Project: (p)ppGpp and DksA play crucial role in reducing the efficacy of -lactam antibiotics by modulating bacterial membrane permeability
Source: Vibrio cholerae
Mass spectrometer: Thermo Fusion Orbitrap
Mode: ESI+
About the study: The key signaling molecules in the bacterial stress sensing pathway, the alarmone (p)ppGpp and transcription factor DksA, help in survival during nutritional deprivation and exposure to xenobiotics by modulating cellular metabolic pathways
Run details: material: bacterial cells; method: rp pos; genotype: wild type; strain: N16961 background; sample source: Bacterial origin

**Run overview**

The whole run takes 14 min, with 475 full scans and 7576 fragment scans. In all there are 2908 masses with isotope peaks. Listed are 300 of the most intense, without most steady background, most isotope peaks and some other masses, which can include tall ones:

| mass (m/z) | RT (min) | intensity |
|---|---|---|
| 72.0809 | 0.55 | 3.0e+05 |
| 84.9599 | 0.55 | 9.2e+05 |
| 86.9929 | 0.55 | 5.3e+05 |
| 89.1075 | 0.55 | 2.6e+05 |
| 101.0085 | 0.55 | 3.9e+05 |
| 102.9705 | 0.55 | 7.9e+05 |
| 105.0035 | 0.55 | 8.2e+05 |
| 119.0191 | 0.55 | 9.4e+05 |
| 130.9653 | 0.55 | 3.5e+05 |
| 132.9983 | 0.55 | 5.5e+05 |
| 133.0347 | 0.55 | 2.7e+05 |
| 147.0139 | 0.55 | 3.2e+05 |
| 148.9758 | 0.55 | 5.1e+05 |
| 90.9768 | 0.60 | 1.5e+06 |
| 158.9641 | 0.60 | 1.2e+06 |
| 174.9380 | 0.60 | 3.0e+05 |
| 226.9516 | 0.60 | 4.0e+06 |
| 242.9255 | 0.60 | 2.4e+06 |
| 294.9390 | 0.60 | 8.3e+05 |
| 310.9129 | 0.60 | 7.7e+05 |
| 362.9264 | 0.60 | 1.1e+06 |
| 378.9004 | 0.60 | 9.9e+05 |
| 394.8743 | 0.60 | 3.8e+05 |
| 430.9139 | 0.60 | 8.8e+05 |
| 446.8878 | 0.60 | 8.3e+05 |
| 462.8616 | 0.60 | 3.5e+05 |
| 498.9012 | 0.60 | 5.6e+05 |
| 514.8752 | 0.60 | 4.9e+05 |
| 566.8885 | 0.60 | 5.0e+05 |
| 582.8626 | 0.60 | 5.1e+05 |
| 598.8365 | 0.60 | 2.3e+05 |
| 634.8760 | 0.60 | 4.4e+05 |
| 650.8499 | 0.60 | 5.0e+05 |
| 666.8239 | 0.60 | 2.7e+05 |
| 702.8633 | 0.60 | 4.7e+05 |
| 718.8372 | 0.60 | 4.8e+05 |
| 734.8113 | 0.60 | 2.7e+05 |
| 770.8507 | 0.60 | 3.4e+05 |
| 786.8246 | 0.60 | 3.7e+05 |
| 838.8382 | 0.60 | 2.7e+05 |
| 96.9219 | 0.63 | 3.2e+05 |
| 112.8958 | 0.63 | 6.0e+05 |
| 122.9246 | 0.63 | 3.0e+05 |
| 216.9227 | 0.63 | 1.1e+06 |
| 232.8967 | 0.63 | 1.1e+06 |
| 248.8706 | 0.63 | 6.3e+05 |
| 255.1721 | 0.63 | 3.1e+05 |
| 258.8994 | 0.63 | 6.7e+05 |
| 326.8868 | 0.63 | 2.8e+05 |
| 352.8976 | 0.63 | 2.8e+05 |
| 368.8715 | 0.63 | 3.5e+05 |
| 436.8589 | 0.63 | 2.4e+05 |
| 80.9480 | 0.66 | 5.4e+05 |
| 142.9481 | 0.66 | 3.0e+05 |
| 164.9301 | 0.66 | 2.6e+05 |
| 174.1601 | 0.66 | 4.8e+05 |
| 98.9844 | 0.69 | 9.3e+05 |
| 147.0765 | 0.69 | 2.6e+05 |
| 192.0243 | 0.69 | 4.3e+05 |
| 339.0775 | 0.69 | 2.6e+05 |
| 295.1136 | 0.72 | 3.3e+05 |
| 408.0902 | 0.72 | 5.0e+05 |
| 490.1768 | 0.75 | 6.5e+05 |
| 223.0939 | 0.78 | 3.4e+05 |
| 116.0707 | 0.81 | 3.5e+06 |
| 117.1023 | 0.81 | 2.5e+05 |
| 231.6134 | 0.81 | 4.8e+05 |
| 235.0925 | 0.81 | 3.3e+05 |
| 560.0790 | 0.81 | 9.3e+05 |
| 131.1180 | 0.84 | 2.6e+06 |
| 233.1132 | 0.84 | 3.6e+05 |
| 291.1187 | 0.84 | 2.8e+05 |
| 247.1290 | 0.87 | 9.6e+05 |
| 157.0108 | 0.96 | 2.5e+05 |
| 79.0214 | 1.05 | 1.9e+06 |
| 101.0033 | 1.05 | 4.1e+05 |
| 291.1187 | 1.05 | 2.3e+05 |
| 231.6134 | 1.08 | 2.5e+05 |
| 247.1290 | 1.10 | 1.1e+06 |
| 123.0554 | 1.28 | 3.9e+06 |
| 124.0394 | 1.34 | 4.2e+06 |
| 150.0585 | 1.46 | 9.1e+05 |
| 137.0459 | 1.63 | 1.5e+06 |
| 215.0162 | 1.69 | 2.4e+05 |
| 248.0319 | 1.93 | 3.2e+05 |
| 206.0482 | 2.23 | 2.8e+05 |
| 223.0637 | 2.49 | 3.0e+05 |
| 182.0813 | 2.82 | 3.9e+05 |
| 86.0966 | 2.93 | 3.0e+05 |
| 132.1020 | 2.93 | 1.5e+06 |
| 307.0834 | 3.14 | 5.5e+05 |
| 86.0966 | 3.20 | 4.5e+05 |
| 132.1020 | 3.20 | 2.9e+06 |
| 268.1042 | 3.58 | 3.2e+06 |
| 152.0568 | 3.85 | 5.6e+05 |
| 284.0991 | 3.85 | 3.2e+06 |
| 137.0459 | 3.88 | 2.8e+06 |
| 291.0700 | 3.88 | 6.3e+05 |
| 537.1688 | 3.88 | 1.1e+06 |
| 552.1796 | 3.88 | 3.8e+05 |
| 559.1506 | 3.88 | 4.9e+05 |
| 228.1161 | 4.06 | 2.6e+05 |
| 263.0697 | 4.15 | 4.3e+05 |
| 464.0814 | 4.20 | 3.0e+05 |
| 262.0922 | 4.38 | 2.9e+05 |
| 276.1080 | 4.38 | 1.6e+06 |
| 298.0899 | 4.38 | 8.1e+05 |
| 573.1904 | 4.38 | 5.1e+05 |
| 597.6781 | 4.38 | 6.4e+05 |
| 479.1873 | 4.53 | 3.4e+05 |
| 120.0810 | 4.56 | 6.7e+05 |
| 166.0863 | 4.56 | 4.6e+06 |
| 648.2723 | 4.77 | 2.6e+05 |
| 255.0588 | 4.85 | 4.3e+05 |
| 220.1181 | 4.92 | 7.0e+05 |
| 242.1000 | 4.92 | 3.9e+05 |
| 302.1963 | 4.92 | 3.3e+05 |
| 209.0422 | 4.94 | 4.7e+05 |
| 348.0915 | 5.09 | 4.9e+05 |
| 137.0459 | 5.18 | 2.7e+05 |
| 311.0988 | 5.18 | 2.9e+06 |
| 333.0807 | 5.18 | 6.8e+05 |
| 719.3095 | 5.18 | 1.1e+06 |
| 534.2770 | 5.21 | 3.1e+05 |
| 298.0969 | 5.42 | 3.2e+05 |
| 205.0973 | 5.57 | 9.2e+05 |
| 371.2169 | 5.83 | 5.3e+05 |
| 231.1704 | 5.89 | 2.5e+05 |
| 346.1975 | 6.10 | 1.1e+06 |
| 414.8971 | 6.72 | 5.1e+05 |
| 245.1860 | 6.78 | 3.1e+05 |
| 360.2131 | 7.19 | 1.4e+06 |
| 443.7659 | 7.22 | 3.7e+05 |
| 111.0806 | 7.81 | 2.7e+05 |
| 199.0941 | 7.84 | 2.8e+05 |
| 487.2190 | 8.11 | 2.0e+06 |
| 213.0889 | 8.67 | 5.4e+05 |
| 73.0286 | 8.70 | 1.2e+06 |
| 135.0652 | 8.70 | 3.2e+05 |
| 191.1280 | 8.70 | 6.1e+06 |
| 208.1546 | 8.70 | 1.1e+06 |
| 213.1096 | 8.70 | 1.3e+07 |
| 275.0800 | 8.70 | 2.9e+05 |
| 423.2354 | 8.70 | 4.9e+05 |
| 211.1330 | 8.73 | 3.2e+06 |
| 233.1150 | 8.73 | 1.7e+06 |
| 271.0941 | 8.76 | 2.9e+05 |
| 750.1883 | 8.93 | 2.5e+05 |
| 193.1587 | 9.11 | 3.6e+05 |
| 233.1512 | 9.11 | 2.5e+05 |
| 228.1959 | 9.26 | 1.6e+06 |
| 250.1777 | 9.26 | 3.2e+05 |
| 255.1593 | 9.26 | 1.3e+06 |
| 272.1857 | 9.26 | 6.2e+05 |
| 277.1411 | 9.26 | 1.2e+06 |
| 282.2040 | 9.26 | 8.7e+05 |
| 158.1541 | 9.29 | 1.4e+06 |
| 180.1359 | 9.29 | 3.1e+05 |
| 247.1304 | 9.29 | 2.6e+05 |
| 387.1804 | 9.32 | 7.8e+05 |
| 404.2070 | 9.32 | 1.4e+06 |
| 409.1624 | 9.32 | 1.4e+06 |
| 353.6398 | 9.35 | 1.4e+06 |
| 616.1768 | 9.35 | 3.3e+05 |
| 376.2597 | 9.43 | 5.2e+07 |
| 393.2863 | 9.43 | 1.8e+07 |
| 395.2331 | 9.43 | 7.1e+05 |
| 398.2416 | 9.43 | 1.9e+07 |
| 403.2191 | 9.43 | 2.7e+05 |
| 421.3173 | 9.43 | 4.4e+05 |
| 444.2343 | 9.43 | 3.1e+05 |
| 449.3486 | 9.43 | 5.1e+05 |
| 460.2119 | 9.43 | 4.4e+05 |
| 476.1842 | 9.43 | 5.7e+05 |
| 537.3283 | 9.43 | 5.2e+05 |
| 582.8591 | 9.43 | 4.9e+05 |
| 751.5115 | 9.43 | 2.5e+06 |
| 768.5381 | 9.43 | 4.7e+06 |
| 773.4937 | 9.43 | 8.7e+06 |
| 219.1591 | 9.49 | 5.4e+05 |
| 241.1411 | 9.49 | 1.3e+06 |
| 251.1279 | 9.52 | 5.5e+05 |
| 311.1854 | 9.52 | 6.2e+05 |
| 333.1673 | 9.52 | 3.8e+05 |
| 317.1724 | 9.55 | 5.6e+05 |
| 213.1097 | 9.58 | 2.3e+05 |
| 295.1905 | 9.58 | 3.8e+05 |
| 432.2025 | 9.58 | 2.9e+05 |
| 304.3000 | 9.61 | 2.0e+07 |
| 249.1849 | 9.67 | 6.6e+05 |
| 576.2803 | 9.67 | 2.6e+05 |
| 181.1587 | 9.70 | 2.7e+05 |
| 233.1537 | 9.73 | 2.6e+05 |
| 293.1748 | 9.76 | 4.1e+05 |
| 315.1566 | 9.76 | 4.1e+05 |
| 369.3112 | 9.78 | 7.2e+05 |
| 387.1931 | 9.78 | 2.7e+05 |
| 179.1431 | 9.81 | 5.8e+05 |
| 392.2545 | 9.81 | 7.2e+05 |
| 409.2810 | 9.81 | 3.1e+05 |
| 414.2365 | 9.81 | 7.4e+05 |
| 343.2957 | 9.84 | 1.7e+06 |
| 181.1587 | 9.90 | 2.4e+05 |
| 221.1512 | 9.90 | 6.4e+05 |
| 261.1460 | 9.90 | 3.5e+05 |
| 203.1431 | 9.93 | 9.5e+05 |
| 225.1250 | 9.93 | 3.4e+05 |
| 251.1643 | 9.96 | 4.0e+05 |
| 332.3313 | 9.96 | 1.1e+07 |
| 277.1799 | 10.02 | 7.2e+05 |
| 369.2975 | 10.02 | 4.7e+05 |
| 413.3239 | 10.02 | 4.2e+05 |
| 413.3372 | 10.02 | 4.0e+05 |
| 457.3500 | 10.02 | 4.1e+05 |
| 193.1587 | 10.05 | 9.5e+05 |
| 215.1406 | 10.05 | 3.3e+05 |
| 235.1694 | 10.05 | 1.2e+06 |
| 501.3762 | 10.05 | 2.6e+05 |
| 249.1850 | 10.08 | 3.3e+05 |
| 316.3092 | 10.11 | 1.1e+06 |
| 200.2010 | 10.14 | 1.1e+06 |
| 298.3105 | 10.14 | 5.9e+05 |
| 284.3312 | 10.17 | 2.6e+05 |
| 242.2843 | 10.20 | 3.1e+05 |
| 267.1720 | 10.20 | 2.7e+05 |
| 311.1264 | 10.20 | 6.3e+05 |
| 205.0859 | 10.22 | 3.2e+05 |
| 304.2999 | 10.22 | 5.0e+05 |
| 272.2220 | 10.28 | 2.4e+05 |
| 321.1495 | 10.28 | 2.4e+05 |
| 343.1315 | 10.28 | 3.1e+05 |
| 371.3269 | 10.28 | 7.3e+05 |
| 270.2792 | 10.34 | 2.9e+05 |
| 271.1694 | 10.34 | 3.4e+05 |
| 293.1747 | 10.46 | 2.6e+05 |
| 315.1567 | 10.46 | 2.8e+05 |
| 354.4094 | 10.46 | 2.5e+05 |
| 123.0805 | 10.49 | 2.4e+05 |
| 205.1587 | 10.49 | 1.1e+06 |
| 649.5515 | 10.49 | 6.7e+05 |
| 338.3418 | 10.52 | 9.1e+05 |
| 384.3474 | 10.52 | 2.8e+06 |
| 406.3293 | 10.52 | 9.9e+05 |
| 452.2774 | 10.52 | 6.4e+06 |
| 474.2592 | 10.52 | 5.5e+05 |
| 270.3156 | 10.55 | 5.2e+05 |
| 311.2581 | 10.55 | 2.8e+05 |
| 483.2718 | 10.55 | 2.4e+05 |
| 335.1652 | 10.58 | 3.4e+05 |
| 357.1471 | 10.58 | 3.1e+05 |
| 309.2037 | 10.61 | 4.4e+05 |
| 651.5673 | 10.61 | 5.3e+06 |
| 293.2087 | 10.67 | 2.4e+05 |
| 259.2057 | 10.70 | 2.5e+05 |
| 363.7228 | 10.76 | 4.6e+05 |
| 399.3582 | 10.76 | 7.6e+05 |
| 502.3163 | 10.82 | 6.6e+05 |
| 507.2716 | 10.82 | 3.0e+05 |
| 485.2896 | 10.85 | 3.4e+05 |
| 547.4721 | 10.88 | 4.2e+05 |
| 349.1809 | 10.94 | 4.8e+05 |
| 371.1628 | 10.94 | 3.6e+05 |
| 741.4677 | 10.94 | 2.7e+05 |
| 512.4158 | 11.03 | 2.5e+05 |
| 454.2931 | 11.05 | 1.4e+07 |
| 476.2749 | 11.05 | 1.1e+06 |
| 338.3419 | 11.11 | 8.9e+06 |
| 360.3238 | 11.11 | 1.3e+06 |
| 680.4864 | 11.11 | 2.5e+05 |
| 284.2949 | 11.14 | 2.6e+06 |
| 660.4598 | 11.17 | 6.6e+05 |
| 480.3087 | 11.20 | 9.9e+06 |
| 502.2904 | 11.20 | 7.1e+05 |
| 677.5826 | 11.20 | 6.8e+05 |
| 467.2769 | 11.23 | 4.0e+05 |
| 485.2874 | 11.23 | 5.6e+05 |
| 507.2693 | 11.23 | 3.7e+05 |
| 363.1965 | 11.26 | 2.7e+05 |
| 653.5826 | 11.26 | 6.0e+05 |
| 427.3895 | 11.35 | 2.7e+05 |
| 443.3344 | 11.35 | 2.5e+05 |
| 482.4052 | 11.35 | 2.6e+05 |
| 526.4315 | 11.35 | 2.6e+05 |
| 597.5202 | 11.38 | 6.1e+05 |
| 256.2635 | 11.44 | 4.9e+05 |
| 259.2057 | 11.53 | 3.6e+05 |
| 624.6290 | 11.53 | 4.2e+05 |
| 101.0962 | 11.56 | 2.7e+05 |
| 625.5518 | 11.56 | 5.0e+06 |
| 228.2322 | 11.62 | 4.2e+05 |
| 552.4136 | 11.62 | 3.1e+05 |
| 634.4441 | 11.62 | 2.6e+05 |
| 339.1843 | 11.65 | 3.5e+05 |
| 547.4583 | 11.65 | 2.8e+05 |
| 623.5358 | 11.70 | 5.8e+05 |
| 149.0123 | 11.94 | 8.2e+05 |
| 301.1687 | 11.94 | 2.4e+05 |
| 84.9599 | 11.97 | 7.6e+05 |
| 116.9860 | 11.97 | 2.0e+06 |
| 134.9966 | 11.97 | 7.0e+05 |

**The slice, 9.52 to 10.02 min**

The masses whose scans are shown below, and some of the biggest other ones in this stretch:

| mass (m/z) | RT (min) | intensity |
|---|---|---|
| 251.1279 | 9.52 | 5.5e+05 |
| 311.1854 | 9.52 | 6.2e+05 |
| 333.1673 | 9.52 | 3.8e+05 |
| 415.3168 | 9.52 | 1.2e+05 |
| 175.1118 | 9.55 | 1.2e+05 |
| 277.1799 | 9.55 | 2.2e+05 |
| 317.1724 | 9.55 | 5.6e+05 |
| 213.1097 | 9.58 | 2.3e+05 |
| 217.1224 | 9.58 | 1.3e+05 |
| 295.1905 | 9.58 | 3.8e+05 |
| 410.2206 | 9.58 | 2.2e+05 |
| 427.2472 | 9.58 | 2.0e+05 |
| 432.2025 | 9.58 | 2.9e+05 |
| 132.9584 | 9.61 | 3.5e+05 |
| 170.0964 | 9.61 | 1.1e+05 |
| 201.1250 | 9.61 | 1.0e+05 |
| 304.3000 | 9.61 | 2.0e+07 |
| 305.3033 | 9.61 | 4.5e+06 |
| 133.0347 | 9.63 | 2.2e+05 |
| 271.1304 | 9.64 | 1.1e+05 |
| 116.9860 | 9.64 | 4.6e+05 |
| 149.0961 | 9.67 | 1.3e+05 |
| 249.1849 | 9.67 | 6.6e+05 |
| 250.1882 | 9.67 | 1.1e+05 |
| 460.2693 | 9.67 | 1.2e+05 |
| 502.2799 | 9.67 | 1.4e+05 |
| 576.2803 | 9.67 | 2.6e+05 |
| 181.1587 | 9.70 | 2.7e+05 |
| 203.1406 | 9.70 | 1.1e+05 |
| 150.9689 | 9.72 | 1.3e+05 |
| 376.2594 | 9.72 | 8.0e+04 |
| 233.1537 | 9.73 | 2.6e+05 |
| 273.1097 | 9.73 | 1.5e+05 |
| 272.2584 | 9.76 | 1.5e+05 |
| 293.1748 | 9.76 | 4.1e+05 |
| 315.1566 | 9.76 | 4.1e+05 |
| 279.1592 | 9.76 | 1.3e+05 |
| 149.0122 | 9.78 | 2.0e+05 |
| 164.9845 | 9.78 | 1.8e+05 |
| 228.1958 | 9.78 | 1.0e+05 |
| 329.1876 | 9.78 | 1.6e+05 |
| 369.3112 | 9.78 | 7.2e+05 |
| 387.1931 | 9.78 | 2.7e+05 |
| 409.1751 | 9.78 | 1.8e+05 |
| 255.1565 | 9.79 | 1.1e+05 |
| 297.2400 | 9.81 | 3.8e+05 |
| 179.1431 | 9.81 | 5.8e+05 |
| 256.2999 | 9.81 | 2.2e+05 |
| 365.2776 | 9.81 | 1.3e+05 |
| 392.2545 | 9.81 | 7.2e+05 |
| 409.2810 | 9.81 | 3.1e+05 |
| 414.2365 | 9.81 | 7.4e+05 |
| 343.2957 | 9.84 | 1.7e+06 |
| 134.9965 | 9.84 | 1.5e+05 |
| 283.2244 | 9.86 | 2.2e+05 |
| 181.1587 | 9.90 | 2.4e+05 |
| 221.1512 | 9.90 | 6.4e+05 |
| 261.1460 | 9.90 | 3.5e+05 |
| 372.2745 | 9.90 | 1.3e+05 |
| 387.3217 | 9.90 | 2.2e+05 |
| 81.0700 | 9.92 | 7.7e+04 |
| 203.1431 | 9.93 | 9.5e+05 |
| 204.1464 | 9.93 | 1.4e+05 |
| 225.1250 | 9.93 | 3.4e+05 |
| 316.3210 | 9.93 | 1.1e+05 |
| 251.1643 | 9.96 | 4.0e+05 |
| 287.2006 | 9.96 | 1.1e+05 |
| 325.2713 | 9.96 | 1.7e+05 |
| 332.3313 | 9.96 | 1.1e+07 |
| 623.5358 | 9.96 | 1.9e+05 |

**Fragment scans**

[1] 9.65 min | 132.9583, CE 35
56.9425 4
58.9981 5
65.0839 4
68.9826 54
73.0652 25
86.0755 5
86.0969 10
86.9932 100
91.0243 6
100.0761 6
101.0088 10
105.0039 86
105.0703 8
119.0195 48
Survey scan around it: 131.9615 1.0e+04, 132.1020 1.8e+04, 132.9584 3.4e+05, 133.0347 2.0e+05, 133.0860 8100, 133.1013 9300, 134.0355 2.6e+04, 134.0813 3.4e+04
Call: Formula: undetermined. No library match.

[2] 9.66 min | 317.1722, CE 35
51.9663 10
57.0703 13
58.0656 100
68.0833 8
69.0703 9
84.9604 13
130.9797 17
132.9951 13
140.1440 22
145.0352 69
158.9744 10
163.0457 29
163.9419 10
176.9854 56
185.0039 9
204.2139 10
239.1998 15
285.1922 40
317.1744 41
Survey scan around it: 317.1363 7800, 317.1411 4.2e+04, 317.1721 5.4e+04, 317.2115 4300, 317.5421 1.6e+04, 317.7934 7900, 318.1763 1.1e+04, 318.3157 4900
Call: Composition C17H26NaO4+; not identified further. Another ion of the same compound would help confirm this. Much of the strong signal is not assigned to this ion. The spectrum may be mixed.

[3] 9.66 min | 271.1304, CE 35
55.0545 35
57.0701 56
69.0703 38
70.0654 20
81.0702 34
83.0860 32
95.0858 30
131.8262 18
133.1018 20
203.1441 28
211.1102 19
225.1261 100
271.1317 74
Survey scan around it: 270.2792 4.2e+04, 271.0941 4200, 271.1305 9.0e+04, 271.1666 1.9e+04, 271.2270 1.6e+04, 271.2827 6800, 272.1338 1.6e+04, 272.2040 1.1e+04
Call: Neutral losses: CH2O2 to 225.1261, C2H4O2 to 211.1102. Small ions: 133.1018 C10H13+, 95.0858 C7H11+, 83.0860 C6H11+, 81.0702 C6H9+, 70.0654 C4H8N+, 69.0703 C5H9+, 57.0701 C4H9+, 55.0545 C4H7+. Possible markers: 70.0654 (proline immonium). Formula: undetermined. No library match.

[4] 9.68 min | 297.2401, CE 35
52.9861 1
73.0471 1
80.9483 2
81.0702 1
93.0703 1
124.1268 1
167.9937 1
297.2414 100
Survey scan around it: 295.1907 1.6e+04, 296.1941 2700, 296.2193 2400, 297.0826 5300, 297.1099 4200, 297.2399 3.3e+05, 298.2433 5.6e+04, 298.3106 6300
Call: Composition C16H34NaO3+; not identified further. Another ion of the same compound would help confirm this.

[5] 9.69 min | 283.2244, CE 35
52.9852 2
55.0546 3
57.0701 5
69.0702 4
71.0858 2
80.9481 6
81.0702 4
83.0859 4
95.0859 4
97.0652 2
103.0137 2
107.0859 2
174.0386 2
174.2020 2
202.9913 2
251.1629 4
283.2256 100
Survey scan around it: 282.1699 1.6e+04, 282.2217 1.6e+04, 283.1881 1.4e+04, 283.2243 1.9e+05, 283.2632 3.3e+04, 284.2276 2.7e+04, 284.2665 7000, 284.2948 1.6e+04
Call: Likely formula C15H32O3 ([M+Na]+, ion C15H32NaO3+). Another ion of the same compound would help confirm this.
Peak assignments: 55.0546 = C4H7+ | 57.0701 = C4H9+ | 69.0702 = C5H9+ | 71.0858 = C5H11+ | 81.0702 = C6H9+ | 83.0859 = C6H11+ | 95.0859 = C7H11+ | 97.0652 = C6H9O+ | 107.0859 = C8H11+ | 283.2256 = C15H32NaO3+ (precursor)

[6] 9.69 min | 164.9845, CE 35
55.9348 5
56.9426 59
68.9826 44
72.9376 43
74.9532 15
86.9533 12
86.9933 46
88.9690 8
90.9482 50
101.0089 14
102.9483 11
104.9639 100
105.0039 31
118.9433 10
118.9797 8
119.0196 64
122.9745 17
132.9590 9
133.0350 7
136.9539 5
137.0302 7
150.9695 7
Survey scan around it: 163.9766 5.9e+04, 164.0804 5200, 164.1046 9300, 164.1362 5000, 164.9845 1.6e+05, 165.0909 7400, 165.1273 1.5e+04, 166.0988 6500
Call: Reads as inorganic or metal-containing ion.

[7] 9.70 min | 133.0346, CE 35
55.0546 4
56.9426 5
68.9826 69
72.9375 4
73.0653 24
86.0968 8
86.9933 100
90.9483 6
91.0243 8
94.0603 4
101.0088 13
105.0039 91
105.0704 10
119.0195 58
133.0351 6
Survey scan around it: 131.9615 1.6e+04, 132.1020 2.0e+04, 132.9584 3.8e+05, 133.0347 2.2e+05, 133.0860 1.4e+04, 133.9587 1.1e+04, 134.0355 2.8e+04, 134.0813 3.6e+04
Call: Reads as magnesium adduct ion (MgC3H9O4+). The spectrum may be mixed.

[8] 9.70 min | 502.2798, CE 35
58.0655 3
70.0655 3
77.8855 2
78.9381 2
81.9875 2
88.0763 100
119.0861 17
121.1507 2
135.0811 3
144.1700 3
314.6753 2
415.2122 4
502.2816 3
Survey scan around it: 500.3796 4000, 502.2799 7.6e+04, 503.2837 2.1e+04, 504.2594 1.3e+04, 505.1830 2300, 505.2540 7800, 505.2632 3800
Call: Ranked ion formulas (unconfirmed): C28H40NO7+ 0.79. If C28H40NO7+: assigned ions: 415.2122 C24H31O6+, 119.0861 C9H11+. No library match.

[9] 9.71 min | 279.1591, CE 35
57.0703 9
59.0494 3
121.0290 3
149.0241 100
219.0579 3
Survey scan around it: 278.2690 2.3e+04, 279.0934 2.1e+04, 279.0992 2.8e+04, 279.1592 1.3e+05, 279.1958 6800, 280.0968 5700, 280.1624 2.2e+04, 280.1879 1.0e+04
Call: Likely Dibutyl phthalate, CCCCOC(=O)c1ccccc1C(=O)OCCCC or a close isomer (C16H22O4, [M+H]+). Class: Benzene and substituted derivatives.
Peak assignments: 57.0703 = C4H9+ | 149.0241 = C8H5O3+

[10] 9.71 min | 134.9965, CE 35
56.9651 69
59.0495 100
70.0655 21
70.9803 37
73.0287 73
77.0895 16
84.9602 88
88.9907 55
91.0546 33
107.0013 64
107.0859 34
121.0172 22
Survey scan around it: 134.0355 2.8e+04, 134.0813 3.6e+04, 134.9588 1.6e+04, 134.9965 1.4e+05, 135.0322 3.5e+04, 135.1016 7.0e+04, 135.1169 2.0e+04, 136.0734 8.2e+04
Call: Reads as metal adduct ion. A better scan would help confirm this. The spectrum may be mixed.

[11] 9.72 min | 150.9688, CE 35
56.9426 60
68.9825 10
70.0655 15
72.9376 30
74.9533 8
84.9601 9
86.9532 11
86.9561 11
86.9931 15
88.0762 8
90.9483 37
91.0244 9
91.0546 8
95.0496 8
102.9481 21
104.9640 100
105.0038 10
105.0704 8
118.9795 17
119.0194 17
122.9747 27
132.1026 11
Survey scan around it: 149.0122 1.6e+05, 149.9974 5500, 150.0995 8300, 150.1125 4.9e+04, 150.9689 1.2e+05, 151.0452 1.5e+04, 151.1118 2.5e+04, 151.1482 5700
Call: Reads as inorganic or metal-containing ion.

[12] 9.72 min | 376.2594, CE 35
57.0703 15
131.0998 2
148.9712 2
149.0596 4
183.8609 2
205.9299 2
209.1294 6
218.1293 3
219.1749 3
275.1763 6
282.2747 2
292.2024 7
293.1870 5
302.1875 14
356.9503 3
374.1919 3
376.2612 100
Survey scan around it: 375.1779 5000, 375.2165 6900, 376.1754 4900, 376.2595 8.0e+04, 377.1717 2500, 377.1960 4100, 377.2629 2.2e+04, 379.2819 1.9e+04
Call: Likely CC(C)(C)C(=O)Nc1cc(NC(=O)C(C)(C)C)cc(NC(=O)C(C)(C)C)c1 (C21H33N3O3, [M+H]+).
Peak assignments: 57.0703 = C4H9+ (piece *C(C)(C)C) | 149.0596 = C9H9O2+ | 209.1294 = C11H17N2O2+ | 218.1293 = C12H16N3O+ | 219.1749 = C15H23O+ | 275.1763 = C16H23N2O2+ (piece *c1cc(NC(=O)C(C)(C)C)cc(NC(=O)C(C)(C)C)c1) | 292.2024 = C16H26N3O2+ (piece *Nc1cc(NC(=O)C(C)(C)C)cc(NC(=O)C(C)(C)C)c1) | 293.1870 = C16H25N2O3+ (loss of C5H9N) | 302.1875 = C17H24N3O2+ (loss of C4H10O) | 376.2612 = C21H34N3O3+ (precursor)
Possible structures for C21H33N3O3 [M+H]+ (probability): CC(C)(C)C(=O)Nc1cc(NC(=O)C(C)(C)C)cc(NC(=O)C(C)(C)C)c1, p=0.70 | not listed, p=0.30

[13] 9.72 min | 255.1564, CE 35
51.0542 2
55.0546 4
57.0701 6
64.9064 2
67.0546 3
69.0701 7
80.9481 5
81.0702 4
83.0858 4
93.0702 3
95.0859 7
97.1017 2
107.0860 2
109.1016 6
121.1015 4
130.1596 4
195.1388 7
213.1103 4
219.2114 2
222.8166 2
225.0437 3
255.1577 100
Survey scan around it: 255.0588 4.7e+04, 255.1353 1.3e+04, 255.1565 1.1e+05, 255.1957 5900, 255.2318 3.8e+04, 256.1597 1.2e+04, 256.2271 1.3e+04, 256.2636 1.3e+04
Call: Best ion formula, uncertain: C12H24NaO4+. Another ion of the same compound would help confirm this.
Peak assignments: 55.0546 = C4H7+ | 57.0701 = C4H9+ | 67.0546 = C5H7+ | 69.0701 = C5H9+ | 81.0702 = C6H9+ | 83.0858 = C6H11+ | 93.0702 = C7H9+ | 95.0859 = C7H11+ | 97.1017 = C7H13+ | 107.0860 = C8H11+ | 109.1016 = C8H13+ | 121.1015 = C9H13+ | 195.1388 = C12H19O2+ | 213.1103 = C9H18NaO4+ (loss of C3H6) | 255.1577 = C12H24NaO4+ (precursor)

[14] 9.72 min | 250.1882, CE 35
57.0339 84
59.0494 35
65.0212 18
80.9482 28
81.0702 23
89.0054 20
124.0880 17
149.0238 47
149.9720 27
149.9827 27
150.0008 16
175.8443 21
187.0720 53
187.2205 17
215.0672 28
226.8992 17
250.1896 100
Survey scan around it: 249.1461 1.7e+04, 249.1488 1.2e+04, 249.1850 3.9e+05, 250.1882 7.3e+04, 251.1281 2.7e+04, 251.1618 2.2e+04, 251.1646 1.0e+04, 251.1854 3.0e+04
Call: Composition C16H25O2+; not identified further. The selected precursor is its M+1 isotope peak.

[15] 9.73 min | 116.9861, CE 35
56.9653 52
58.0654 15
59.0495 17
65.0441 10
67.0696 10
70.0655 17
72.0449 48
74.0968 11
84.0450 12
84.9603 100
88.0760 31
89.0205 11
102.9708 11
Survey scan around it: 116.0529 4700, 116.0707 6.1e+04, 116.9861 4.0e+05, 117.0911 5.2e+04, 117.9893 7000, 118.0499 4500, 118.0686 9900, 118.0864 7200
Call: Reads as inorganic or metal-containing ion. A better scan would help confirm this.

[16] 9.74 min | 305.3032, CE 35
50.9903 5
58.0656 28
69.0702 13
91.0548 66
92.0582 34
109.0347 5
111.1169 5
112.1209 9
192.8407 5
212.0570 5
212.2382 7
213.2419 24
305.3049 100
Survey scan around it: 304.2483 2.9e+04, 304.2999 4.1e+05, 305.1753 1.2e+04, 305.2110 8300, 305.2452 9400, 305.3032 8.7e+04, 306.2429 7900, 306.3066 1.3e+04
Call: Composition C21H38N+; not identified further. The selected precursor is its M+1 isotope peak.

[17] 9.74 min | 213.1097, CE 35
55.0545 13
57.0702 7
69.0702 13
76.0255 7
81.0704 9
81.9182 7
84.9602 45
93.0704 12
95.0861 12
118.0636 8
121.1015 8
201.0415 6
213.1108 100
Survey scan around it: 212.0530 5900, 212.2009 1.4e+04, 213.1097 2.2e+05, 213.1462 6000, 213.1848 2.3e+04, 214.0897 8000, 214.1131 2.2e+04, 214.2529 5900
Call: Likely formula C9H18O4 ([M+Na]+, ion C9H18NaO4+). Another ion of the same compound would help confirm this.
Peak assignments: 55.0545 = C4H7+ | 57.0702 = C4H9+ | 69.0702 = C5H9+ | 81.0704 = C6H9+ | 93.0704 = C7H9+ | 95.0861 = C7H11+ | 121.1015 = C9H13+ | 213.1108 = C9H18NaO4+ (precursor)

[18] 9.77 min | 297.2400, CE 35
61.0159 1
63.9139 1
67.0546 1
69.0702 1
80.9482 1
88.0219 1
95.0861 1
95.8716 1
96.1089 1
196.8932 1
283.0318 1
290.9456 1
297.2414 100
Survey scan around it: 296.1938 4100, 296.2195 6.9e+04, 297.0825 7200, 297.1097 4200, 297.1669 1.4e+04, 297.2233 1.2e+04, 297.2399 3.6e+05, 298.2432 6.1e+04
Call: Composition C16H34NaO3+; not identified further. Another ion of the same compound would help confirm this.

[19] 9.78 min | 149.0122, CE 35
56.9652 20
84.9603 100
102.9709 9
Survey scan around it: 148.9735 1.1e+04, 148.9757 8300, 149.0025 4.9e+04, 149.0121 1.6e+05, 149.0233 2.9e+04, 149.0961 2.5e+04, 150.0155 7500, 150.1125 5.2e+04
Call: Reads as calcium adduct ion (CaC3H9O4+).

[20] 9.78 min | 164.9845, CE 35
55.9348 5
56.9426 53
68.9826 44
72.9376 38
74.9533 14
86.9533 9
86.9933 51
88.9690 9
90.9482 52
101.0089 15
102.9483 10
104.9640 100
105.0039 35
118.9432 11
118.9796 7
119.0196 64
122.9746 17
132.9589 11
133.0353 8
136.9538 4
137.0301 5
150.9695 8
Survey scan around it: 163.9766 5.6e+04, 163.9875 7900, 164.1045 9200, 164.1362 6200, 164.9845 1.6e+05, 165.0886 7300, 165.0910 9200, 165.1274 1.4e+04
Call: Reads as inorganic or metal-containing ion.

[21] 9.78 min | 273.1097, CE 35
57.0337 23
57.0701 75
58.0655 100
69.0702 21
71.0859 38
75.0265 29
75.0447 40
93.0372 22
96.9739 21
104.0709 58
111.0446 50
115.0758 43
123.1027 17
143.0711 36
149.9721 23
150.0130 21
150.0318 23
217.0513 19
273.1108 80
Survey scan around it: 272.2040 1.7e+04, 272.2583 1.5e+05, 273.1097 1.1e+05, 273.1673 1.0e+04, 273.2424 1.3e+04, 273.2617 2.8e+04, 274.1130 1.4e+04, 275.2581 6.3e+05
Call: Likely formula C14H18O4 ([M+Na]+, ion C14H18NaO4+). Another ion of the same compound would help confirm this.
Peak assignments: 57.0337 = C3H5O+ | 57.0701 = C4H9+ | 69.0702 = C5H9+ | 71.0859 = C5H11+ | 75.0447 = C3H7O2+ | 111.0446 = C6H7O2+ | 115.0758 = C6H11O2+ | 143.0711 = C7H11O3+ | 150.0318 = C8H6O3+• | 273.1108 = C14H18NaO4+ (precursor)

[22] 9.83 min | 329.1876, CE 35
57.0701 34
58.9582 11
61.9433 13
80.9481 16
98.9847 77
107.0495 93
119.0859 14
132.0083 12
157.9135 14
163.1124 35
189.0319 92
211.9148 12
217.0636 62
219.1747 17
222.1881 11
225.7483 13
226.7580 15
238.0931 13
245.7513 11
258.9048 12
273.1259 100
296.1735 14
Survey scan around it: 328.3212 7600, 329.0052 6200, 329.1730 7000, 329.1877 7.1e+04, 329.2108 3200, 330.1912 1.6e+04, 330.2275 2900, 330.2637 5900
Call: Tentatively CCOP(=O)(O)Cc1cc(C(C)(C)C)c(O)c(C(C)(C)C)c1 (C17H29O4P, [M+H]+).
Peak assignments: 57.0701 = C4H9+ | 98.9847 = H4O4P+ | 107.0495 = C7H7O+ | 119.0859 = C9H11+ | 163.1124 = C11H15O+ | 189.0319 = C7H10O4P+ | 217.0636 = C9H14O4P+ | 219.1747 = C15H23O+ | 273.1259 = C13H22O4P+ (loss of C4H8)
Possible structures for C17H29O4P [M+H]+ (probability): CCOP(=O)(O)Cc1cc(C(C)(C)C)c(O)c(C(C)(C)C)c1, p=0.53 | 2,6-ditert-butyl-4-(dimethoxyphosphorylmethyl)phenol, COP(=O)(Cc1cc(C(C)(C)C)c(O)c(C(C)(C)C)c1)OC, p=0.04 | not listed, p=0.43

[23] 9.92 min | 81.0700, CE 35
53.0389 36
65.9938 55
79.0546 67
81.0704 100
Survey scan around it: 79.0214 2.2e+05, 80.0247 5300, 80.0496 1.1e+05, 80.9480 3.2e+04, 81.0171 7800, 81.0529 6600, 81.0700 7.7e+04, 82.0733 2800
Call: Composition C6H9+; not identified further. Possibly formed in the source.

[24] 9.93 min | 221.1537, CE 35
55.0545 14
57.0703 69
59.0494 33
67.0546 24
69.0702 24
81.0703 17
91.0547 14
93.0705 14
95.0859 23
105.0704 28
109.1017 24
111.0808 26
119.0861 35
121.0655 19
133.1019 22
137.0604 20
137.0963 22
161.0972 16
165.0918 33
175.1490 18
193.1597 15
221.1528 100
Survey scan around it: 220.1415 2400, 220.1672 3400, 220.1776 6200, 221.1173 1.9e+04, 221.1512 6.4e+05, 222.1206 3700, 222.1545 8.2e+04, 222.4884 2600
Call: Neutral losses: CO to 193.1597, CH2O2 to 175.1490, C4H8 to 165.0918. Small ions: 133.1019 C10H13+, 121.0655 C8H9O+, 119.0861 C9H11+, 111.0808 C7H11O+, 109.1017 C8H13+, 105.0704 C8H9+, 95.0859 C7H11+, 93.0705 C7H9+, 91.0547 C7H7+, 81.0703 C6H9+, 69.0702 C5H9+, 67.0546 C5H7+, 59.0494 C3H7O+, 57.0703 C4H9+, 55.0545 C4H7+. Possible markers: 91.0547 (benzyl or tropylium). Formula: undetermined. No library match.

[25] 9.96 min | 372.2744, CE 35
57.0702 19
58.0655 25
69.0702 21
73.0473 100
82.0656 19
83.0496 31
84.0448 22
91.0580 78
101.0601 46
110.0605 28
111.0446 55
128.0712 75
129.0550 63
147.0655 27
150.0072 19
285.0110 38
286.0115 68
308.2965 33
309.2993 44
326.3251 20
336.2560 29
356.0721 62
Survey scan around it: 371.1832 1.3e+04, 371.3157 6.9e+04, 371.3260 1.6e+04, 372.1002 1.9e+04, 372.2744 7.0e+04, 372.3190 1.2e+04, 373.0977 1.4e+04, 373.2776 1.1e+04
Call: Small ions: 129.0550 C6H9O3+, 128.0712 C6H10NO2+, 111.0446 C6H7O2+, 110.0605 C6H8NO+, 101.0601 C5H9O2+, 84.0448 C4H6NO+, 83.0496 C5H7O+, 82.0656 C5H8N+, 69.0702 C5H9+, 58.0655 C3H8N+, 57.0702 C4H9+. Possible markers: 84.0448 (glutamate or glutamine fragment). Formula: undetermined. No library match.

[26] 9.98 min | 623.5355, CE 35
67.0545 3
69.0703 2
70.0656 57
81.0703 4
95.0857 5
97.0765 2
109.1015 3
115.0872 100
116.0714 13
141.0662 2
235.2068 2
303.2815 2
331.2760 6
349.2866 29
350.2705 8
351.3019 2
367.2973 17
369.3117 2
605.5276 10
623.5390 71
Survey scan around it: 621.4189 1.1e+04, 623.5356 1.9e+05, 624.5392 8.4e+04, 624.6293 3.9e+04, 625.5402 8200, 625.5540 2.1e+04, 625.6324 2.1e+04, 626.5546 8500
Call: Likely formula C37H70N2O5 ([M+H]+, ion C37H71N2O5+).
Peak assignments: 70.0656 = C4H8N+ | 95.0857 = C7H11+ | 115.0872 = C5H11N2O+ | 116.0714 = C5H10NO2+ | 331.2760 = C21H35N2O+ | 349.2866 = C21H37N2O2+ | 350.2705 = C21H36NO3+ | 367.2973 = C21H39N2O3+ | 605.5276 = C37H69N2O4+ (loss of H2O) | 623.5390 = C37H71N2O5+ (precursor)

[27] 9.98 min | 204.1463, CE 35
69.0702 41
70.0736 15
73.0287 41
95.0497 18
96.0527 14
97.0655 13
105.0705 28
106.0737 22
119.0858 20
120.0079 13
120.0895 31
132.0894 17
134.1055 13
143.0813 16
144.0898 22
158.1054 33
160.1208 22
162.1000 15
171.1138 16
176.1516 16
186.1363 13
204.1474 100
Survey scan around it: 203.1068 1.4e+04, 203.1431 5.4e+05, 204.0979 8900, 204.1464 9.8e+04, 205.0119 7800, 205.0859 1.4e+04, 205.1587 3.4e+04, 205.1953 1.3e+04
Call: Composition C14H19O+; not identified further. The selected precursor is its M+1 isotope peak.

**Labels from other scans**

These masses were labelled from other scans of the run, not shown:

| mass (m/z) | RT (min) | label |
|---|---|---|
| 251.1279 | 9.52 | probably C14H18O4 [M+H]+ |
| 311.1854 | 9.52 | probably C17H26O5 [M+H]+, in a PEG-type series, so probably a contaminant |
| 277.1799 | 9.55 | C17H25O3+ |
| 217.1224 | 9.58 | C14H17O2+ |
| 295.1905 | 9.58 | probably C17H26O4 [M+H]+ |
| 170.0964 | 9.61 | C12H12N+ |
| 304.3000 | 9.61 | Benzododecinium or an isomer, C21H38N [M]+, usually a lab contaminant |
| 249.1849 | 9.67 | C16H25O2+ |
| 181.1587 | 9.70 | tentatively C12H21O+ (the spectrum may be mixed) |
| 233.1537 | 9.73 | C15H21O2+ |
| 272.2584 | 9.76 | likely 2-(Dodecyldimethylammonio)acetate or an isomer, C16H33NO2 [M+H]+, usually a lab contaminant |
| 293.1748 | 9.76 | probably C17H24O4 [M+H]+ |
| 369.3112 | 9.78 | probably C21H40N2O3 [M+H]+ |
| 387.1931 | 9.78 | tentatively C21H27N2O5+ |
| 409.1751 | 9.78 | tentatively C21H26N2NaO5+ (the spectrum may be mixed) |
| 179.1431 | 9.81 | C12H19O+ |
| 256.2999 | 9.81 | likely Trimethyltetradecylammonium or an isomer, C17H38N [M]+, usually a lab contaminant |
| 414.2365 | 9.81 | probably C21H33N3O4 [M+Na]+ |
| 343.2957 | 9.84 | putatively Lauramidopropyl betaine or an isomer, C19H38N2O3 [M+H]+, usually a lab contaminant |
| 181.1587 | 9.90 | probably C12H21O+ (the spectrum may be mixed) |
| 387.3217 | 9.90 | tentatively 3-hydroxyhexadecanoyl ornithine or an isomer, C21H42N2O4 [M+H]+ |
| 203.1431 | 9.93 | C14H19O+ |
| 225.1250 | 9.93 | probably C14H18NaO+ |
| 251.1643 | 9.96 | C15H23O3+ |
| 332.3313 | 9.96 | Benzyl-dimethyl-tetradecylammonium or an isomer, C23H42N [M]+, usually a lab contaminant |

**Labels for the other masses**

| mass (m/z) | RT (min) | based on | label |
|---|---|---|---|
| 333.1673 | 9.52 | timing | probably [M+Na]+ of the molecule that gives 311.1854 (C17H26O5), in a PEG-type series, so probably a contaminant |
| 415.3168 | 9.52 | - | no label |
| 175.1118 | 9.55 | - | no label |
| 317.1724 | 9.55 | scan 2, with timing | probably [M+Na]+ of the molecule that gives 295.1905 (C17H26O4) |
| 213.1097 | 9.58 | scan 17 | probably C9H18O4 [M+Na]+ |
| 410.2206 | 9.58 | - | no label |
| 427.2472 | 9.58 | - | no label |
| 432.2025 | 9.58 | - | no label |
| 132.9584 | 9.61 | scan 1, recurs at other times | no label (perhaps background, or a peak's tail) |
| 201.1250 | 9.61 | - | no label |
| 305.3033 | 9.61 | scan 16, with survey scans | probably an isotope peak of 304.3000 |
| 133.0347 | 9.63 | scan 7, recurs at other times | probably a magnesium adduct ion (perhaps background, or a peak's tail) |
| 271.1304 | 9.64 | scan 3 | no label |
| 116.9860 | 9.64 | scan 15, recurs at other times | probably an inorganic or metal-containing ion (perhaps background, or a peak's tail) |
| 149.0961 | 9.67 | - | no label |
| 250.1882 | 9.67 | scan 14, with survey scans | probably an isotope peak of 249.1849 |
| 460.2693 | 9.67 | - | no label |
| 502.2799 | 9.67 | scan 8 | no label |
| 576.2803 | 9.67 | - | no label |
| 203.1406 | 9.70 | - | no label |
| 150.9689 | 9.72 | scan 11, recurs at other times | probably an inorganic or metal-containing ion (perhaps background, or a peak's tail) |
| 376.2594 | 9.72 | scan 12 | likely CC(C)(C)C(=O)Nc1cc(NC(=O)C(C)(C)C)cc(NC(=O)C(C)(C)C)c1, C21H33N3O3 [M+H]+, usually a lab contaminant |
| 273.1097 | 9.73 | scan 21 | probably C14H18O4 [M+Na]+ |
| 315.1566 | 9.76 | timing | probably [M+Na]+ of the molecule that gives 293.1748 (C17H24O4) |
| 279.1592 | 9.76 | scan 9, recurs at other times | likely Dibutyl phthalate or an isomer, C16H22O4 [M+H]+, usually a lab contaminant (perhaps background, or a peak's tail) |
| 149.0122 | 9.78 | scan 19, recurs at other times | probably a calcium adduct ion (perhaps background, or a peak's tail) |
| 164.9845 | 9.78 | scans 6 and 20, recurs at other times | probably an inorganic or metal-containing ion (perhaps background, or a peak's tail) |
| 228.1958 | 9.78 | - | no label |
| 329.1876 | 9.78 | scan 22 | tentatively CCOP(=O)(O)Cc1cc(C(C)(C)C)c(O)c(C(C)(C)C)c1, C17H29O4P [M+H]+ |
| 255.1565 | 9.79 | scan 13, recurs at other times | tentatively C12H24NaO4+ (perhaps background, or a peak's tail) |
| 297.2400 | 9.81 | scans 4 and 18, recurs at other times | probably C16H34NaO3+ (perhaps background, or a peak's tail) |
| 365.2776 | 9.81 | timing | probably [M+Na]+ of the molecule that gives 343.2957 (putatively Lauramidopropyl betaine or an isomer), usually a lab contaminant |
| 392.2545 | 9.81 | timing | probably [M+H]+ of the molecule that gives 414.2365 (C21H33N3O4) |
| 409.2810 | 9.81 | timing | probably [M+NH4]+ of the molecule that gives 414.2365 (C21H33N3O4) |
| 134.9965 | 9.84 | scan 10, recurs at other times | probably a metal adduct ion (perhaps background, or a peak's tail) |
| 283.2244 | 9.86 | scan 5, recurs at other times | probably C15H32O3 [M+Na]+ (perhaps background, or a peak's tail) |
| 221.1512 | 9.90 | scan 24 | no label |
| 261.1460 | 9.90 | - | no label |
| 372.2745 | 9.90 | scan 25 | no label |
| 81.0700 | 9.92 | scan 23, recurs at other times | probably C6H9+ (perhaps background, or a peak's tail) |
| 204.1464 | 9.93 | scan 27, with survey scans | probably an isotope peak of 203.1431 |
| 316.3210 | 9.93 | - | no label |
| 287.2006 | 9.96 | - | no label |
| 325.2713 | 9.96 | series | likely an ethoxylated polymer, one of a series with steps of C2H4O |
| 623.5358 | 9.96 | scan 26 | probably C37H70N2O5 [M+H]+ |

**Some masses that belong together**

- At 9.52 min, 2 masses probably come from one molecule, C17H26O5, in a PEG-type series, so probably a contaminant: 311.1854 [M+H]+ and 333.1673 [M+Na]+.
- At 9.58 min, 2 masses probably come from one molecule, C17H26O4: 295.1905 [M+H]+ and 317.1724 [M+Na]+.
- At 9.76 min, 2 masses probably come from one molecule, C17H24O4: 293.1748 [M+H]+ and 315.1566 [M+Na]+.
- At 9.81 min, 3 masses probably come from one molecule, C21H33N3O4: 414.2365 [M+Na]+, 392.2545 [M+H]+ and 409.2810 [M+NH4]+.
- At 9.84 min, 2 masses probably come from one molecule, putatively Lauramidopropyl betaine or an isomer (C19H38N2O3), usually a lab contaminant: 343.2957 [M+H]+ and 365.2776 [M+Na]+.